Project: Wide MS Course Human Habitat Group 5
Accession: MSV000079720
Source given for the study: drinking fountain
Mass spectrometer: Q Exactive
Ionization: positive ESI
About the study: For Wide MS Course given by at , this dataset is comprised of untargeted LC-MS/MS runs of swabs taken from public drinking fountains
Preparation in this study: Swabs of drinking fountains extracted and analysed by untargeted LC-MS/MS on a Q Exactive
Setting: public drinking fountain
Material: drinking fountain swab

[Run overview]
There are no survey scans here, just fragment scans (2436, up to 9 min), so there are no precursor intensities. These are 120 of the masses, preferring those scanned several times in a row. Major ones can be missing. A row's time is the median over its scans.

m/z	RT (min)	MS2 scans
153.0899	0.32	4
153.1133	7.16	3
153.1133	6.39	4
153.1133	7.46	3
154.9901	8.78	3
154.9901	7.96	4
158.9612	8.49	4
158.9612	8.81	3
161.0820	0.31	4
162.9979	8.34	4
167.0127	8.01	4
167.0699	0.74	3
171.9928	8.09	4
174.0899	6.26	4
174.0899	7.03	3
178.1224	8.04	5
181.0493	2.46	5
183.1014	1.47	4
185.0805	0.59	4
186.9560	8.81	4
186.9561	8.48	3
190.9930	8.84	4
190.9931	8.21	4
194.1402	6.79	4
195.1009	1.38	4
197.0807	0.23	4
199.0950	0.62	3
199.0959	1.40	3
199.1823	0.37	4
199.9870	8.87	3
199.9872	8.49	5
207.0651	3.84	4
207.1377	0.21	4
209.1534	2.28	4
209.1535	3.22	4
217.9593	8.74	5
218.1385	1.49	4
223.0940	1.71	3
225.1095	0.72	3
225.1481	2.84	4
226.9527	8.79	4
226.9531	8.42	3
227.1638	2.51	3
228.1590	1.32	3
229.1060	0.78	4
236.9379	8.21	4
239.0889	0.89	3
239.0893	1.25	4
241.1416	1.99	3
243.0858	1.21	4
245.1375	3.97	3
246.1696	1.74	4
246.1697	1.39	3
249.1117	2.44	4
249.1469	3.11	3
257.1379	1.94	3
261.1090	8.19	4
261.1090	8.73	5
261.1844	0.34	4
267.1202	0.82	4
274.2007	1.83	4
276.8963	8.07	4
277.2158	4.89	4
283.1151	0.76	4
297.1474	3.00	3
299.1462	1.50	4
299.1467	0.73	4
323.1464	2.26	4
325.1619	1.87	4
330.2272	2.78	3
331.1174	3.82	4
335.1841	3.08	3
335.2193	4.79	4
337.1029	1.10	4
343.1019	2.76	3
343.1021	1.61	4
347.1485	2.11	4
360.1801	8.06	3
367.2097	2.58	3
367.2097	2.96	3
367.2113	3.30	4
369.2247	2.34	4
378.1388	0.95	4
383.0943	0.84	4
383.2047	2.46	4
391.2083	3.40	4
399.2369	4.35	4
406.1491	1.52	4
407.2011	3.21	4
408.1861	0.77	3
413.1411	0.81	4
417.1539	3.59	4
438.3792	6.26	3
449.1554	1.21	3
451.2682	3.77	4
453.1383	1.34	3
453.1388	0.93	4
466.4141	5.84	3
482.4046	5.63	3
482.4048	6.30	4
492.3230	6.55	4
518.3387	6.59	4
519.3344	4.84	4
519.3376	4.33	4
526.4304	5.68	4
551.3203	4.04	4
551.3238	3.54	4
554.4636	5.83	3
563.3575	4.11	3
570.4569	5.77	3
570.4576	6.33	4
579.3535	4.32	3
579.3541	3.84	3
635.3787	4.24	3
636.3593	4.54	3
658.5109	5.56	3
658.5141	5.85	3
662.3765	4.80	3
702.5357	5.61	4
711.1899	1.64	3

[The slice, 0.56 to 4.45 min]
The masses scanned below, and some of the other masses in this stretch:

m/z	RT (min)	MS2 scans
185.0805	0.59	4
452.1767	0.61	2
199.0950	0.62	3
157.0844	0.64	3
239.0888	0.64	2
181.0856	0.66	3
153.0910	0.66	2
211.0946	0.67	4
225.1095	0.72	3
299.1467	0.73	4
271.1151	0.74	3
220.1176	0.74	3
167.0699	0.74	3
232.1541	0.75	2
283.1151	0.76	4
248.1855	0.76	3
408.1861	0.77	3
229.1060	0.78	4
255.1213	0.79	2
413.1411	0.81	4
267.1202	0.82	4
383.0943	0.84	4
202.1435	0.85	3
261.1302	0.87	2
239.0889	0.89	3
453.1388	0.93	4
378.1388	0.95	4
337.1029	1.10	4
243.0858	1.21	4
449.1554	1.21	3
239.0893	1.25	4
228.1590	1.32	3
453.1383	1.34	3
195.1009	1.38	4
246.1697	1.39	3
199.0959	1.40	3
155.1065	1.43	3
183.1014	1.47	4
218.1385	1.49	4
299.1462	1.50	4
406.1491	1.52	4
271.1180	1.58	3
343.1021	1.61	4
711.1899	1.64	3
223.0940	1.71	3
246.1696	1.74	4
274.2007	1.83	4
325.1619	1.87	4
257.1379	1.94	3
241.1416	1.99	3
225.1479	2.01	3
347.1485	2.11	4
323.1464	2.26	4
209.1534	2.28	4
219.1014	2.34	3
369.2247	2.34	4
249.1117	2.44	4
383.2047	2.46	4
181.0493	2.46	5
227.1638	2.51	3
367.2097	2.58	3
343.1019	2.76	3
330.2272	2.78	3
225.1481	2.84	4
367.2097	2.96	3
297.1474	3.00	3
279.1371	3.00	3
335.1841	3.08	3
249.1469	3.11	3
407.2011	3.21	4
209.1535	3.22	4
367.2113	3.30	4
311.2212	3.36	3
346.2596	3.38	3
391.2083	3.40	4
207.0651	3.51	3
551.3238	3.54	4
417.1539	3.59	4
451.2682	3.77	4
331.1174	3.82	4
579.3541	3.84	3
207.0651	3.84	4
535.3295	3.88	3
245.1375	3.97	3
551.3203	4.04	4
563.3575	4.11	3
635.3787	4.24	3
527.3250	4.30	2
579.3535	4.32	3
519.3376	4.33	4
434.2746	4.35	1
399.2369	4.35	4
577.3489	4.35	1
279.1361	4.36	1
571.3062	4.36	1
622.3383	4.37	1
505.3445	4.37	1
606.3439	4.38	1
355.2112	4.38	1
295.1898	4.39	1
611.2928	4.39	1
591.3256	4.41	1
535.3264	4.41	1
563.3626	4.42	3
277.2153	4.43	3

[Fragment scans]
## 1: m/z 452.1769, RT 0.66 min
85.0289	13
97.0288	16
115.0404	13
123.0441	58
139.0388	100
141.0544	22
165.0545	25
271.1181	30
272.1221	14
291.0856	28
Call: C18H30NO12+; most likely C18H26O12 as [M+NH4]+. No structure assigned.
Peaks: 291.0856 C15H15O6+ | 271.1181 C13H19O6+ | 165.0545 C9H9O3+ | 141.0544 C7H9O3+ | 139.0388 C7H7O3+ | 123.0441 C7H7O2+ | 97.0288 C5H5O2+ | 85.0289 C4H5O2+

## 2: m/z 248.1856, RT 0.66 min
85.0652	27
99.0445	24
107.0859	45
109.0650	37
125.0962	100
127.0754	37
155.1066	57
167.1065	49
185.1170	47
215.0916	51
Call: C12H26NO4+; most likely C12H22O4 as [M+NH4]+. No structure assigned.
Peaks: 185.1170 C10H17O3+ | 167.1065 C10H15O2+ | 155.1066 C9H15O2+ | 127.0754 C7H11O2+ | 109.0650 C7H9O+ | 107.0859 C8H11+ | 99.0445 C5H7O2+ | 85.0652 C5H9O+

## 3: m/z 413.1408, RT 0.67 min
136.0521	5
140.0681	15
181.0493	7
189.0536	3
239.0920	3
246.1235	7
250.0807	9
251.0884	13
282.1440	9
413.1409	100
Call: C17H26NaO10+; most likely C17H26O10 as [M+Na]+. No structure assigned.
Peaks: 413.1409 C17H26NaO10+ (precursor) | 251.0884 C11H16NaO5+ | 250.0807 C11H15NaO5+• | 246.1235 C13H19NaO3+• | 239.0920 C12H15O5+ | 181.0493 C9H9O4+ | 136.0521 C8H8O2+•
Chance of each structure for C17H26O10 [M+Na]+: COc1cc(CC(O)CO)cc(OC)c1OC1OC(CO)C(O)C(O)C1O (50%) | other (50%)

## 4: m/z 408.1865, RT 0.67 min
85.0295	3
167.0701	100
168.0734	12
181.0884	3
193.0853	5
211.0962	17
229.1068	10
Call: Elutes with scan 3, and together they fit one molecule, C17H26O10, as [M+Na]+ there and [M+NH4]+ here. Tentatively COc1cc(CC(O)CO)cc(OC)c1OC1OC(CO)C(O)C(O)C1O or a related isomer (C17H26O10, [M+NH4]+).
Peaks: 229.1068 C11H17O5+ | 211.0962 C11H15O4+ | 193.0853 C11H13O3+ | 167.0701 C9H11O3+

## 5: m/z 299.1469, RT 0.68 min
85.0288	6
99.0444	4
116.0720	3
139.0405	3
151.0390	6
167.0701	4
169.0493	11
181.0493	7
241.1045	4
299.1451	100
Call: Small ions: 99.0444 C5H7O2+, 85.0288 C4H5O2+.

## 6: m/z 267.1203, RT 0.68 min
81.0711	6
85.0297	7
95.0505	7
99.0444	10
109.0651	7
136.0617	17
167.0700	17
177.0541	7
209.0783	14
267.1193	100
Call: Tentative composition C12H20NaO5+. This scan alone may not settle the call.

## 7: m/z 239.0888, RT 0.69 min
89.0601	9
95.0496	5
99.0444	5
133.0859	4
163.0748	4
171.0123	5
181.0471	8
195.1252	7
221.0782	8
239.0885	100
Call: C10H16NaO5+; most likely C10H16O5 as [M+Na]+. No structure assigned. This scan alone may not settle the call.
Peaks: 239.0885 C10H16NaO5+ (precursor) | 221.0782 C10H14NaO4+ loss of H2O | 181.0471 C7H10NaO4+ loss of C3H6O | 163.0748 C10H11O2+ | 99.0444 C5H7O2+ | 95.0496 C6H7O+ | 89.0601 C4H9O2+

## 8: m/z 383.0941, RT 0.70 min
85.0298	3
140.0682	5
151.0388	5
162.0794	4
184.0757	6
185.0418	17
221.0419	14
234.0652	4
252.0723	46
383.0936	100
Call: Tentative composition C15H20NaO10+.

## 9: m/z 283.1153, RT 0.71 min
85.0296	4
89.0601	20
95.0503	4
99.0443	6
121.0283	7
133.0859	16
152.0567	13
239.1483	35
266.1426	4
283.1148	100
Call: Small ions: 99.0443 C5H7O2+, 89.0601 C4H9O2+.

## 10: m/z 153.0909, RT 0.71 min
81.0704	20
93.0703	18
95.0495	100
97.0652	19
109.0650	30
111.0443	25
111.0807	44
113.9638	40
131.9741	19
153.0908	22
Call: C9H13O2+; most likely C9H12O2 as [M+H]+. No structure assigned.
Peaks: 111.0807 C7H11O+ loss of C2H2O | 111.0443 C6H7O2+ loss of C3H6 | 109.0650 C7H9O+ loss of C2H4O | 97.0652 C6H9O+ loss of C3H4O | 95.0495 C6H7O+ loss of C3H6O | 93.0703 C7H9+ loss of C2H4O2 | 81.0704 C6H9+ loss of C3H4O2

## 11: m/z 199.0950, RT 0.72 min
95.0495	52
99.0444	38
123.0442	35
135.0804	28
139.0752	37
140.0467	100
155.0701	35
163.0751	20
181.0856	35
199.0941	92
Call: Neutral losses: H2O to 181.0856, 2 H2O to 163.0751, C2H4O2 to 139.0752. Small ions: 123.0442 C7H7O2+, 99.0444 C5H7O2+, 95.0495 C6H7O+.

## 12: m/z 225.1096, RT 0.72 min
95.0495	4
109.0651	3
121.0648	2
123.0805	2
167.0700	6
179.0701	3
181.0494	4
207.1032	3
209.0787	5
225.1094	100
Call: C10H18NaO4+; most likely C10H18O4 as [M+Na]+. No structure assigned.

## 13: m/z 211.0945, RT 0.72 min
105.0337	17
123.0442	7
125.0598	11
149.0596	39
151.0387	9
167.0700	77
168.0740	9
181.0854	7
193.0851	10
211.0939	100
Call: Tentative composition C9H16NaO4+. This spectrum alone may not be enough to confirm it.

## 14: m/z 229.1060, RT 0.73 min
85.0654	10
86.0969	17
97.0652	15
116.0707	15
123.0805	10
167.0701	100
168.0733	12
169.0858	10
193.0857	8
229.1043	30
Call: Neutral losses: C5H8O4 to 97.0652. Small ions: 97.0652 C6H9O+, 86.0969 C5H12N+, 85.0654 C5H9O+.

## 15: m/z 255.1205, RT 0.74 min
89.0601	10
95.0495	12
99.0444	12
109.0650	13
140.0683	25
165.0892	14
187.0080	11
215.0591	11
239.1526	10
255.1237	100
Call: Small ions: 99.0444 C5H7O2+, 89.0601 C4H9O2+.

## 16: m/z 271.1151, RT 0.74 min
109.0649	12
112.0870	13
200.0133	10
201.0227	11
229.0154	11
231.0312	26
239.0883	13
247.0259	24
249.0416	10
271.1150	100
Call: Neutral losses: CH4O to 239.0883. Small ions: 112.0870 C5H10N3+, 109.0649 C7H9O+.

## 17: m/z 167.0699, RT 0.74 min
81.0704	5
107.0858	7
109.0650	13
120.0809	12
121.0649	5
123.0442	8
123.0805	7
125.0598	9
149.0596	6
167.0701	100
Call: Neutral losses: H2O to 149.0596, C2H2O to 125.0598, CH2O2 to 121.0649, C3H2O3 to 81.0704. Small ions: 125.0598 C7H9O2+, 123.0442 C7H7O2+, 121.0649 C8H9O+, 109.0650 C7H9O+, 107.0858 C8H11+, 81.0704 C6H9+.

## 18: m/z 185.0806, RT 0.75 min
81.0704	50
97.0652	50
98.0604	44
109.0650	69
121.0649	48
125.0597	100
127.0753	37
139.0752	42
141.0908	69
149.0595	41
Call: C9H13O4+; most likely C9H12O4 as [M+H]+. No structure assigned.
Peaks: 149.0595 C9H9O2+ loss of 2 H2O | 141.0908 C8H13O2+ loss of CO2 | 139.0752 C8H11O2+ loss of CH2O2 | 127.0753 C7H11O2+ loss of C2H2O2 | 125.0597 C7H9O2+ loss of C2H4O2 | 121.0649 C8H9O+ loss of CH2O2 + H2O | 109.0650 C7H9O+ loss of C2H4O3 | 97.0652 C6H9O+ loss of C3H4O3 | 81.0704 C6H9+

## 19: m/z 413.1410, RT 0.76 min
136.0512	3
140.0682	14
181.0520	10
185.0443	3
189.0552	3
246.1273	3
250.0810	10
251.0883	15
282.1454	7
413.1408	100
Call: Elutes with scan 4, and together they fit one molecule, C17H26O10, as [M+NH4]+ there and [M+Na]+ here. Tentatively COc1cc(CC(O)CO)cc(OC)c1OC1OC(CO)C(O)C(O)C1O or a related isomer (C17H26O10, [M+Na]+).
Peaks: 413.1408 C17H26NaO10+ (precursor) | 282.1454 C15H22O5+• | 251.0883 C11H16NaO5+ | 250.0810 C11H15NaO5+• | 189.0552 C11H9O3+ | 185.0443 C8H9O5+ | 136.0512 C8H8O2+•

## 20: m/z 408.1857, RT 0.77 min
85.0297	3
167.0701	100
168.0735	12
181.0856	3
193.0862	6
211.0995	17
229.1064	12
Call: Appears at about the same time as scan 3, and together they fit one molecule, C17H26O10, as [M+Na]+ there and [M+NH4]+ here. Tentatively COc1cc(CC(O)CO)cc(OC)c1OC1OC(CO)C(O)C(O)C1O or a related isomer (C17H26O10, [M+NH4]+).
Peaks: 229.1064 C11H17O5+ | 211.0995 C14H13NO+• | 193.0862 C11H13O3+ | 167.0701 C9H11O3+

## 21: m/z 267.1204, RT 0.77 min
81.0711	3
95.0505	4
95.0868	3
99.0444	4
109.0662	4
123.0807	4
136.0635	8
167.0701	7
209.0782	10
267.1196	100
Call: Tentative composition C12H20NaO5+. This scan alone may not settle the call.

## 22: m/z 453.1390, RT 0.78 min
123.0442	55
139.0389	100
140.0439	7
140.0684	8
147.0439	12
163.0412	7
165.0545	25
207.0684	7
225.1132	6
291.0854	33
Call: Tentatively Catechin 7-O-glucopyranoside, OCC1OC(Oc2cc(O)c3c(c2)OC(c2ccc(O)c(O)c2)C(O)C3)C(O)C(O)C1O or a related isomer (C21H24O11, [M+H]+). Class: Flavonoids.
Peaks: 291.0854 C15H15O6+ | 225.1132 C12H17O4+ | 165.0545 C9H9O3+ | 147.0439 C9H7O2+ | 139.0389 C7H7O3+ | 123.0442 C7H7O2+

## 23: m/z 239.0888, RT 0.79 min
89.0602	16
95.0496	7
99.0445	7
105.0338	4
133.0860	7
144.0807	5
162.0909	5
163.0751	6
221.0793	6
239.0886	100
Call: Formula candidates: C10H16NaO5+, score 0.23. Neutral losses: H2O to 221.0793. Small ions: 144.0807 C10H10N+, 99.0445 C5H7O2+, 95.0496 C6H7O+, 89.0602 C4H9O2+.

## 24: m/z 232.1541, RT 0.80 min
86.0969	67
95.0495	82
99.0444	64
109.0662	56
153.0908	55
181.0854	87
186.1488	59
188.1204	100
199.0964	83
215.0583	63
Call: Tentative composition C11H22NO4+.

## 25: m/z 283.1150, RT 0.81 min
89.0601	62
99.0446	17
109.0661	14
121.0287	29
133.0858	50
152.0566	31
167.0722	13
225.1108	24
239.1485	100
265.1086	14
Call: Small ions: 99.0446 C5H7O2+, 89.0601 C4H9O2+.

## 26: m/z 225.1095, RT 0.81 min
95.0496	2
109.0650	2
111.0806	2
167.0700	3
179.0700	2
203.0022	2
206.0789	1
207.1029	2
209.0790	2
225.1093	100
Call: C10H18NaO4+; most likely C10H18O4 as [M+Na]+. No structure assigned. This scan alone may not settle the call.
Peaks: 225.1093 C10H18NaO4+ (precursor) | 209.0790 C9H14NaO4+ loss of CH4 | 111.0806 C7H11O+ | 109.0650 C7H9O+ | 95.0496 C6H7O+

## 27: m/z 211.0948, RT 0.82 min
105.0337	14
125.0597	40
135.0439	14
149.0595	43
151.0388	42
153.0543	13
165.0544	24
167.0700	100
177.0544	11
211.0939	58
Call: Tentative composition C9H16NaO4+. This spectrum alone may not be enough to confirm it.

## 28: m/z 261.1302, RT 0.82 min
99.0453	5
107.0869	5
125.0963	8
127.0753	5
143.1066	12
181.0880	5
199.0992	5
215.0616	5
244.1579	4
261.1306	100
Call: Unknown.

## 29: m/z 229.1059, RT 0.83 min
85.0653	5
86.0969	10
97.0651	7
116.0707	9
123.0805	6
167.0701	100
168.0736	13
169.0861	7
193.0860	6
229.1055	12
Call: C11H17O5+; most likely C11H16O5 as [M+H]+. No structure assigned.
Peaks: 229.1055 C11H17O5+ (precursor) | 193.0860 C11H13O3+ loss of 2 H2O | 169.0861 C9H13O3+ loss of C2H4O2 | 167.0701 C9H11O3+ loss of C2H6O2 | 97.0651 C6H9O+ | 85.0653 C5H9O+

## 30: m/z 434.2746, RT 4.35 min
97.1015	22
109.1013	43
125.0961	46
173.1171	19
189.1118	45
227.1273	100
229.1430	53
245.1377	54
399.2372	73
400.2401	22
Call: C21H40NO8+; most likely C21H36O8 as [M+NH4]+. No structure assigned.
Peaks: 399.2372 C21H35O7+ loss of H2O + NH3 | 245.1377 C12H21O5+ | 229.1430 C12H21O4+ | 227.1273 C12H19O4+ | 189.1118 C9H17O4+ | 173.1171 C9H17O3+ | 109.1013 C8H13+ | 97.1015 C7H13+

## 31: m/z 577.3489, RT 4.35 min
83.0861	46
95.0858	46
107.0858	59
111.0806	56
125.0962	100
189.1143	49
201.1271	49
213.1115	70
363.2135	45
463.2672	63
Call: Formula candidates: C31H49N2O8+, score 0.12. Small ions: 111.0806 C7H11O+, 107.0858 C8H11+, 95.0858 C7H11+, 83.0861 C6H11+.

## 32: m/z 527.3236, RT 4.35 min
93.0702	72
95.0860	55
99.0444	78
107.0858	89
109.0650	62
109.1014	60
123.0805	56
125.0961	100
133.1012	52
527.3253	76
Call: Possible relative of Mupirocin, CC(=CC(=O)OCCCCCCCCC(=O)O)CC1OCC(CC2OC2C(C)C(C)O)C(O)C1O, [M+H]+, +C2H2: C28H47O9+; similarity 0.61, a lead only. Small ions: 109.1014 C8H13+, 109.0650 C7H9O+, 107.0858 C8H11+, 99.0444 C5H7O2+, 95.0860 C7H11+, 93.0702 C7H9+.

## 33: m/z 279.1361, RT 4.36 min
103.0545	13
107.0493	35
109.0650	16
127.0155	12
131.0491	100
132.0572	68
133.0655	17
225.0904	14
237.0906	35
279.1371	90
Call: Tentative composition C19H19O2+.
Peaks: 279.1371 C19H19O2+ (precursor) | 237.0906 C16H13O2+ loss of C3H6 | 225.0904 C15H13O2+ loss of C4H6 | 133.0655 C9H9O+ | 132.0572 C9H8O+• | 131.0491 C9H7O+ | 109.0650 C7H9O+ | 107.0493 C7H7O+ | 103.0545 C8H7+

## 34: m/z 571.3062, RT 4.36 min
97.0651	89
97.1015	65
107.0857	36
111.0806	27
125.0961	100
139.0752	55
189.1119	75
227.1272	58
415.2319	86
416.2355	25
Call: Formula candidates: C24H47N2O13+, score 0.24. Small ions: 111.0806 C7H11O+, 107.0857 C8H11+, 97.1015 C7H13+, 97.0651 C6H9O+.

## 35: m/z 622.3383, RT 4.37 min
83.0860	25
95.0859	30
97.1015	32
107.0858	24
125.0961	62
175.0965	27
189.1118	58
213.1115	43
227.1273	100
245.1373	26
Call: Small ions: 107.0858 C8H11+, 97.1015 C7H13+, 95.0859 C7H11+, 83.0860 C6H11+.

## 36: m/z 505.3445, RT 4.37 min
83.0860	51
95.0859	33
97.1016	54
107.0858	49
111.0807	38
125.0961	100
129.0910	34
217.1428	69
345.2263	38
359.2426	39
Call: Small ions: 129.0910 C7H13O2+, 111.0807 C7H11O+, 107.0858 C8H11+, 97.1016 C7H13+, 95.0859 C7H11+, 83.0860 C6H11+.

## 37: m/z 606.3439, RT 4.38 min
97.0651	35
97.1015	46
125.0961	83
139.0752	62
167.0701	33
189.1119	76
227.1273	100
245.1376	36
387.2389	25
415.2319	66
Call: Small ions: 97.1015 C7H13+, 97.0651 C6H9O+.

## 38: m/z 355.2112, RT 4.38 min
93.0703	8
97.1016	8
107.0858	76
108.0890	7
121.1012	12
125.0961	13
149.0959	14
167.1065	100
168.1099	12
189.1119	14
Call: C19H31O6+; most likely C19H30O6 as [M+H]+. No structure assigned.
Peaks: 189.1119 C9H17O4+ | 167.1065 C10H15O2+ | 107.0858 C8H11+ | 97.1016 C7H13+ | 93.0703 C7H9+

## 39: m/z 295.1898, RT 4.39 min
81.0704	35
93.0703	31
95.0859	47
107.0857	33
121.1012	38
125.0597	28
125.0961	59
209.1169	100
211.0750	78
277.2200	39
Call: C17H27O4+; most likely C17H26O4 as [M+H]+. No structure assigned.
Peaks: 209.1169 C12H17O3+ loss of C5H10O | 125.0597 C7H9O2+ | 107.0857 C8H11+ | 95.0859 C7H11+ | 93.0703 C7H9+ | 81.0704 C6H9+

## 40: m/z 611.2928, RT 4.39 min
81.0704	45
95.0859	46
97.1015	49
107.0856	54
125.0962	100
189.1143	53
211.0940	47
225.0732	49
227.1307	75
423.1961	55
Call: Small ions: 107.0856 C8H11+, 97.1015 C7H13+, 95.0859 C7H11+, 81.0704 C6H9+.

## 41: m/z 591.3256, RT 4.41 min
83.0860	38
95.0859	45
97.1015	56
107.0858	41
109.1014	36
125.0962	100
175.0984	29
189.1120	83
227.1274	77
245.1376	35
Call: Formula candidates: C31H47N2O9+, score 0.09. Small ions: 109.1014 C8H13+, 107.0858 C8H11+, 97.1015 C7H13+, 95.0859 C7H11+, 83.0860 C6H11+.

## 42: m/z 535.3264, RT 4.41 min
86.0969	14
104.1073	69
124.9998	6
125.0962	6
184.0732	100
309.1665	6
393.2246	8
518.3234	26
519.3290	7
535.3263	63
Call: Small ions: 104.1073 C5H14NO+, 86.0969 C5H12N+.

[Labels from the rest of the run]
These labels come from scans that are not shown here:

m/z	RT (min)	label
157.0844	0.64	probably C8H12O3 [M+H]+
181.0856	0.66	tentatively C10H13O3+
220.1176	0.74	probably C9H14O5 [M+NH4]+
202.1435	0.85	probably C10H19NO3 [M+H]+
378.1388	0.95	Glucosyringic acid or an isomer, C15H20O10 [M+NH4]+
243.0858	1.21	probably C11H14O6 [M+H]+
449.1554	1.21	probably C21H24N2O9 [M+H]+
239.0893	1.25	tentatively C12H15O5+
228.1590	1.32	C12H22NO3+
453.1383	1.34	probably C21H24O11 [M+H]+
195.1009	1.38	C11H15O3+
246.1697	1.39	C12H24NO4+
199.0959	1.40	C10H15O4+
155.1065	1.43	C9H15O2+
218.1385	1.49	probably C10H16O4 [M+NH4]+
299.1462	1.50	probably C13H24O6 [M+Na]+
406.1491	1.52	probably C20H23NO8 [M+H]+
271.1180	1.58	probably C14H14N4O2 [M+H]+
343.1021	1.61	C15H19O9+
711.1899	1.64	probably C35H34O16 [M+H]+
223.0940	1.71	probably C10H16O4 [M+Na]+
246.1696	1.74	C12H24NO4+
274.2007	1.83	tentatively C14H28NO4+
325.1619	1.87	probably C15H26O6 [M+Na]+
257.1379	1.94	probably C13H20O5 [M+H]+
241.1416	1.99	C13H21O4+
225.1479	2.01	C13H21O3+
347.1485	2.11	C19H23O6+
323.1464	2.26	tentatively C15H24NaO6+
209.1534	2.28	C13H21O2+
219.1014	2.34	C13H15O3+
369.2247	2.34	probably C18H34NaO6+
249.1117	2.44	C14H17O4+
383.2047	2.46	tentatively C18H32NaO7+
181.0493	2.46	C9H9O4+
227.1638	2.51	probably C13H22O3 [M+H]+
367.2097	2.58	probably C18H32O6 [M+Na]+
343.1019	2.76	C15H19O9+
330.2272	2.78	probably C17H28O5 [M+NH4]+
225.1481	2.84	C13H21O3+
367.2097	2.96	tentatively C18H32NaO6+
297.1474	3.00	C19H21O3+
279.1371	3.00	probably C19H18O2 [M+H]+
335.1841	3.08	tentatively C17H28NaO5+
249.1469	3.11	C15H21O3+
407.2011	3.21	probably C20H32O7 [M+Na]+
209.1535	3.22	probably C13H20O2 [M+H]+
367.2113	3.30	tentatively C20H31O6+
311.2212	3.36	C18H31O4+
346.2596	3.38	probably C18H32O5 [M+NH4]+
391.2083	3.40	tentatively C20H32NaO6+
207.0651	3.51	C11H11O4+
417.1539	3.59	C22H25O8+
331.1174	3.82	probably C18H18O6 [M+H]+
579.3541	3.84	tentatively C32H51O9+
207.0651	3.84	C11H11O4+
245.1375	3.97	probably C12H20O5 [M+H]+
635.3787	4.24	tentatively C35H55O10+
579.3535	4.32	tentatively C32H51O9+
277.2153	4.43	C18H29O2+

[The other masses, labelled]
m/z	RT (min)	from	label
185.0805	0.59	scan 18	probably C9H12O4 [M+H]+
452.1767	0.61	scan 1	probably C18H26O12 [M+NH4]+
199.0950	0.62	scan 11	unknown
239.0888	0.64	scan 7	probably C10H16O5 [M+Na]+
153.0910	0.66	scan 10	probably C9H12O2 [M+H]+
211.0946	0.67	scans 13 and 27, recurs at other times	tentatively C9H16NaO4+ (perhaps background, or a peak's tail)
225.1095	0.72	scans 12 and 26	probably C10H18O4 [M+Na]+
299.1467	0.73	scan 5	unknown
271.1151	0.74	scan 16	unknown
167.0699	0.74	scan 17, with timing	probably [M+H-2H2O]+ of the molecule that gives 220.1176 (C9H14O5)
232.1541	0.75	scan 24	tentatively C11H22NO4+
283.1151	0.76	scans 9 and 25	unknown
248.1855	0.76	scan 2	probably C12H22O4 [M+NH4]+
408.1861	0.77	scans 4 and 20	tentatively COc1cc(CC(O)CO)cc(OC)c1OC1OC(CO)C(O)C(O)C1O or an isomer, C17H26O10 [M+NH4]+
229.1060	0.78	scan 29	probably C11H16O5 [M+H]+
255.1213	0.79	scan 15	unknown
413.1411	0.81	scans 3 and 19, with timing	probably [M+Na]+ of the molecule that gives 408.1861 (tentatively COc1cc(CC(O)CO)cc(OC)c1OC1OC(CO)C(O)C(O)C1O or an isomer)
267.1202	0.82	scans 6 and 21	tentatively C12H20NaO5+
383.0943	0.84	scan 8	tentatively C15H20NaO10+
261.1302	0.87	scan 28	unknown
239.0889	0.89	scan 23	unknown
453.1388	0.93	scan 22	tentatively Catechin 7-O-glucopyranoside or an isomer, C21H24O11 [M+H]+
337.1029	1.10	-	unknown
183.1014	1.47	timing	probably [M+H-H2O]+ of the molecule that gives 218.1385 (C10H16O4)
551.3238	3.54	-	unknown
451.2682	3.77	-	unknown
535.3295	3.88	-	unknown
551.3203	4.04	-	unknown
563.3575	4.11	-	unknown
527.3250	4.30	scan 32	unknown
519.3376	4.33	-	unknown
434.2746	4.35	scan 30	probably C21H36O8 [M+NH4]+
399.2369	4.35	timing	probably [M+H-H2O]+ of the molecule that gives 434.2746 (C21H36O8)
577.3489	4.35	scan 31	unknown
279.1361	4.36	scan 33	tentatively C19H19O2+
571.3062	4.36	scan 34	unknown
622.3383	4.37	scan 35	unknown
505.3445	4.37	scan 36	unknown
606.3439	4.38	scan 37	unknown
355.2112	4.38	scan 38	probably C19H30O6 [M+H]+
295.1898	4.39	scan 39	probably C17H26O4 [M+H]+
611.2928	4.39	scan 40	unknown
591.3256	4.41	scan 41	unknown
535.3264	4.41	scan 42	unknown
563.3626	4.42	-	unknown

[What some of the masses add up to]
- At 0.74 min, 2 masses probably come from one molecule, C9H14O5: 220.1176 [M+NH4]+ and 167.0699 [M+H-2H2O]+.
- At 0.77 min, 2 masses probably come from one molecule, tentatively COc1cc(CC(O)CO)cc(OC)c1OC1OC(CO)C(O)C(O)C1O or an isomer (C17H26O10): 408.1861 [M+NH4]+ and 413.1411 [M+Na]+.
- At 1.49 min, 2 masses probably come from one molecule, C10H16O4: 218.1385 [M+NH4]+ and 183.1014 [M+H-H2O]+.
- At 4.35 min, 2 masses probably come from one molecule, C21H36O8: 434.2746 [M+NH4]+ and 399.2369 [M+H-H2O]+.